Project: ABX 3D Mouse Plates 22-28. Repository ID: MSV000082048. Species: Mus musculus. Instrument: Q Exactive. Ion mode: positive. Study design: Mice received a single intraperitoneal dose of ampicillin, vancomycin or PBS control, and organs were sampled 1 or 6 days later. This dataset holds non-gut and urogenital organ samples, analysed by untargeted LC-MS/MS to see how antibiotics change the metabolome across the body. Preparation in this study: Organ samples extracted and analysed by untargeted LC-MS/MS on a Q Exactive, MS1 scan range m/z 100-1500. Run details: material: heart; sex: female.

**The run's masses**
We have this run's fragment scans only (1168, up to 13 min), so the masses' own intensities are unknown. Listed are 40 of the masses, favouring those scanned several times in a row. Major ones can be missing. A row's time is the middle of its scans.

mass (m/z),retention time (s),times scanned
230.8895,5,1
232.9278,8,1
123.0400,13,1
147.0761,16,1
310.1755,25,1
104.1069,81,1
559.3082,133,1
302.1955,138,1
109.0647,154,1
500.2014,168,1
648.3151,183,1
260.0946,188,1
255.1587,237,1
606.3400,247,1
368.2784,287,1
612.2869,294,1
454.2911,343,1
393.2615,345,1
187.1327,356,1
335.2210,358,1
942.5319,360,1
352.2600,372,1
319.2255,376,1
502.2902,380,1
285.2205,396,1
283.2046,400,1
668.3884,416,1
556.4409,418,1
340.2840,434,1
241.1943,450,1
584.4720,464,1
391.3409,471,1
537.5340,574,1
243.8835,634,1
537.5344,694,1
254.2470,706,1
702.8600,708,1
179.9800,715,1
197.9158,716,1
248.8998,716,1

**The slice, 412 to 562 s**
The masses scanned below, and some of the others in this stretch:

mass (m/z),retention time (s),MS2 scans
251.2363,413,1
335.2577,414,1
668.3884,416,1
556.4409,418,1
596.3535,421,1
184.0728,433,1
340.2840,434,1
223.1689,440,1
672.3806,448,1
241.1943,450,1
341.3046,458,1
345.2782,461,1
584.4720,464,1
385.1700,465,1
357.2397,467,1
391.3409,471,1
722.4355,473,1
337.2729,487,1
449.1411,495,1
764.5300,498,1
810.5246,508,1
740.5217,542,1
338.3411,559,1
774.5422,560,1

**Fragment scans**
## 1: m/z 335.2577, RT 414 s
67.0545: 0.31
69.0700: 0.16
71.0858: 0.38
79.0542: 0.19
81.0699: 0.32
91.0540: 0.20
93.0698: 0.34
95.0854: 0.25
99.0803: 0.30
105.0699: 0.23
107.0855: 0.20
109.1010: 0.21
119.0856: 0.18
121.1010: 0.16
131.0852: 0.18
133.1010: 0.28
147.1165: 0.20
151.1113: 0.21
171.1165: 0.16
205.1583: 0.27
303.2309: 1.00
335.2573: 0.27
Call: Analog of FA 20:4;O; mass difference +14.0157, +CH2. So [M+H]+ of C21H34O3. The link is tentative.
Peak assignments: 335.2573 C21H35O3+ (precursor); 303.2309 C20H31O2+ (loss of CH4O); 205.1583 C14H21O+; 171.1165 C13H15+; 147.1165 C11H15+; 133.1010 C10H13+; 131.0852 C10H11+; 121.1010 C9H13+; 119.0856 C9H11+; 109.1010 C8H13+; 107.0855 C8H11+; 105.0699 C8H9+; 99.0803 C6H11O+; 95.0854 C7H11+; 93.0698 C7H9+; 91.0540 C7H7+; 81.0699 C6H9+; 79.0542 C6H7+; 71.0858 C5H11+; 69.0700 C5H9+; 67.0545 C5H7+

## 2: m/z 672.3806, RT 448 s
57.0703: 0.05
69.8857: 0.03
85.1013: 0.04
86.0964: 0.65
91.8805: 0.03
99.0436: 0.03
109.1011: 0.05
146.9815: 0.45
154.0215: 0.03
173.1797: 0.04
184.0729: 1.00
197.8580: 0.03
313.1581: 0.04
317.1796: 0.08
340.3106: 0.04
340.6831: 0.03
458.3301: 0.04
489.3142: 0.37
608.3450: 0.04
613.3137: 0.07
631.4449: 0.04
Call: Composition C32H60NNaO10P+; not identified further. Confidence 0.99. Class: Glycerophospholipids.
Peak assignments: 313.1581 C23H21O+; 146.9815 C2H5NaO4P+; 109.1011 C8H13+; 86.0964 C5H12N+; 57.0703 C4H9+

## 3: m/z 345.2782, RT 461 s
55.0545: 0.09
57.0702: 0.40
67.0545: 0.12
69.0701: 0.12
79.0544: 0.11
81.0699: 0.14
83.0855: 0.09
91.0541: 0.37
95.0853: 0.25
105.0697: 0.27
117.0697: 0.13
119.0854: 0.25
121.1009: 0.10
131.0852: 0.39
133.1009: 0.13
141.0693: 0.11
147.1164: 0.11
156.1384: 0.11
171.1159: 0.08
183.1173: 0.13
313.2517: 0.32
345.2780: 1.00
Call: Composition C23H37O2+; not identified further. Confidence 1.00.
Peak assignments: 345.2780 C23H37O2+ (precursor); 313.2517 C22H33O+ (loss of CH4O); 183.1173 C14H15+; 171.1159 C13H15+; 147.1164 C11H15+; 141.0693 C11H9+; 133.1009 C10H13+; 131.0852 C10H11+; 121.1009 C9H13+; 119.0854 C9H11+; 117.0697 C9H9+; 105.0697 C8H9+; 95.0853 C7H11+; 91.0541 C7H7+; 83.0855 C6H11+; 81.0699 C6H9+; 79.0544 C6H7+; 69.0701 C5H9+; 67.0545 C5H7+; 57.0702 C4H9+; 55.0545 C4H7+

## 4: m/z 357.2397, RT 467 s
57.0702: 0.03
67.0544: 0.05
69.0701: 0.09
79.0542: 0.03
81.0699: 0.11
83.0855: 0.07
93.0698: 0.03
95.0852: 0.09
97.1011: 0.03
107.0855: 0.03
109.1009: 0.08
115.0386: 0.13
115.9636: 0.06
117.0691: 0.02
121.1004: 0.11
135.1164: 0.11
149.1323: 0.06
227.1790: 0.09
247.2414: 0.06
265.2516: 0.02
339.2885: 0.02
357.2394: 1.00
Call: Composition C21H34NaO3+; not identified further. This ion alone may not settle the call. Confidence 0.92.
Peak assignments: 357.2394 C21H34NaO3+ (precursor); 265.2516 C18H33O+ (loss of C3HNaO2); 247.2414 C18H31+; 227.1790 C17H23+; 149.1323 C11H17+; 135.1164 C10H15+; 121.1004 C9H13+; 117.0691 C9H9+; 115.0386 C5H7O3+; 109.1009 C8H13+; 107.0855 C8H11+; 97.1011 C7H13+; 95.0852 C7H11+; 93.0698 C7H9+; 83.0855 C6H11+; 81.0699 C6H9+; 79.0542 C6H7+; 69.0701 C5H9+; 67.0544 C5H7+; 57.0702 C4H9+

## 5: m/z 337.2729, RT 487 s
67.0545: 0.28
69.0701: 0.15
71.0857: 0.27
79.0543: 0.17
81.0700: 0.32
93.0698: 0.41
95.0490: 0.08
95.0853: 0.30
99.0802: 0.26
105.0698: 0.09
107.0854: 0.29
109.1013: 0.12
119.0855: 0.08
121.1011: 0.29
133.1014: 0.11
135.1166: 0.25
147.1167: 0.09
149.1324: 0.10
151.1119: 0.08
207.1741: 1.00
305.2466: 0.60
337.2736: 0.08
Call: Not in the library, but it fragments like FA 18:3;O offset by +42.0470 = +C3H6. Formula C21H36O3, [M+H]+. Suggests C3H6 more (longer chain). Treat the relationship as a lead only.
Peak assignments: 337.2736 C21H37O3+ (precursor); 207.1741 C14H23O+; 151.1119 C10H15O+; 149.1324 C11H17+; 147.1167 C11H15+; 135.1166 C10H15+; 133.1014 C10H13+; 121.1011 C9H13+; 119.0855 C9H11+; 109.1013 C8H13+; 107.0854 C8H11+; 105.0698 C8H9+; 99.0802 C6H11O+; 95.0853 C7H11+; 95.0490 C6H7O+; 93.0698 C7H9+; 81.0700 C6H9+; 79.0543 C6H7+; 71.0857 C5H11+; 69.0701 C5H9+; 67.0545 C5H7+

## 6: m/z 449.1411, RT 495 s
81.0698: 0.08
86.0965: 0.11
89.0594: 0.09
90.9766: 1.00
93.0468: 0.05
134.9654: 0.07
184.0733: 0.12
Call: Fragments with one fitting formula: 89.0594 C4H9O2+, 86.0965 C5H12N+, 81.0698 C6H9+. No confident formula. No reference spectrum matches.

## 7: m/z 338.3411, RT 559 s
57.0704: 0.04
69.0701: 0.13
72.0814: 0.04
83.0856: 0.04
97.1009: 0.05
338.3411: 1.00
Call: Likely formula C22H43NO ([M+H]+, ion C22H44NO+). Confidence 0.77.
Peak assignments: 338.3411 C22H44NO+ (precursor); 97.1009 C7H13+; 83.0856 C6H11+; 72.0814 C4H10N+; 69.0701 C5H9+; 57.0704 C4H9+

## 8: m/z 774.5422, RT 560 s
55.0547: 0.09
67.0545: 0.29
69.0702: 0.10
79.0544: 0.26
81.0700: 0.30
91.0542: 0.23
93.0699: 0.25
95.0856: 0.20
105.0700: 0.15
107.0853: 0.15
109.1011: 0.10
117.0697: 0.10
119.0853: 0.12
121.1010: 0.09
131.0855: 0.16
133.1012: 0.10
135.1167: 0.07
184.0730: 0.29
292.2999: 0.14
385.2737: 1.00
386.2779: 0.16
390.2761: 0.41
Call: C45H76NO7P, [M+H]+: PE O-40:8 or an isomer (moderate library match). Belongs to ether phosphatidylethanolamine.
Peak assignments: 390.2761 C20H41NO4P+; 385.2737 C25H37O3+; 292.2999 C20H38N+; 184.0730 C5H15NO4P+; 135.1167 C10H15+; 133.1012 C10H13+; 131.0855 C10H11+; 121.1010 C9H13+; 119.0853 C9H11+; 117.0697 C9H9+; 107.0853 C8H11+; 105.0700 C8H9+; 95.0856 C7H11+; 93.0699 C7H9+; 91.0542 C7H7+

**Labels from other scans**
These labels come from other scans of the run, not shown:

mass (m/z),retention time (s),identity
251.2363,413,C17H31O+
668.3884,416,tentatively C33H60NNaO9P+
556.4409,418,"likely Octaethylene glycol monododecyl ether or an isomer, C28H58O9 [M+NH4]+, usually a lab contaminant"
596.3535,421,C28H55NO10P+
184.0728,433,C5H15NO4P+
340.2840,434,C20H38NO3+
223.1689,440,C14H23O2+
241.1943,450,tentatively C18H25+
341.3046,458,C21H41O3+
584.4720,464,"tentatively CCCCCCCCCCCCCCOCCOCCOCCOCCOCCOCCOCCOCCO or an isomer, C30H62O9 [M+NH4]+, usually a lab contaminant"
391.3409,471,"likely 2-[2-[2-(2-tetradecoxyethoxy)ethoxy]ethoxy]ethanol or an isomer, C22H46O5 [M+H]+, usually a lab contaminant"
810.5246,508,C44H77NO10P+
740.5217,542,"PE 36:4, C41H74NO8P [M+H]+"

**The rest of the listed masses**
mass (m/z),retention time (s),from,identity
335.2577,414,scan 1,probably C21H34O3 [M+H]+
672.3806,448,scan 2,C32H60NNaO10P+
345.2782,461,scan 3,C23H37O2+
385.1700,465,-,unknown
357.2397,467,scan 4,probably C21H34NaO3+
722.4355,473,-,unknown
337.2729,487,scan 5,probably C21H36O3 [M+H]+
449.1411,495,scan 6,unknown
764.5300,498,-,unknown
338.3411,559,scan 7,probably C22H43NO [M+H]+
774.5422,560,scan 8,"tentatively PE O-40:8 or an isomer, C45H76NO7P [M+H]+"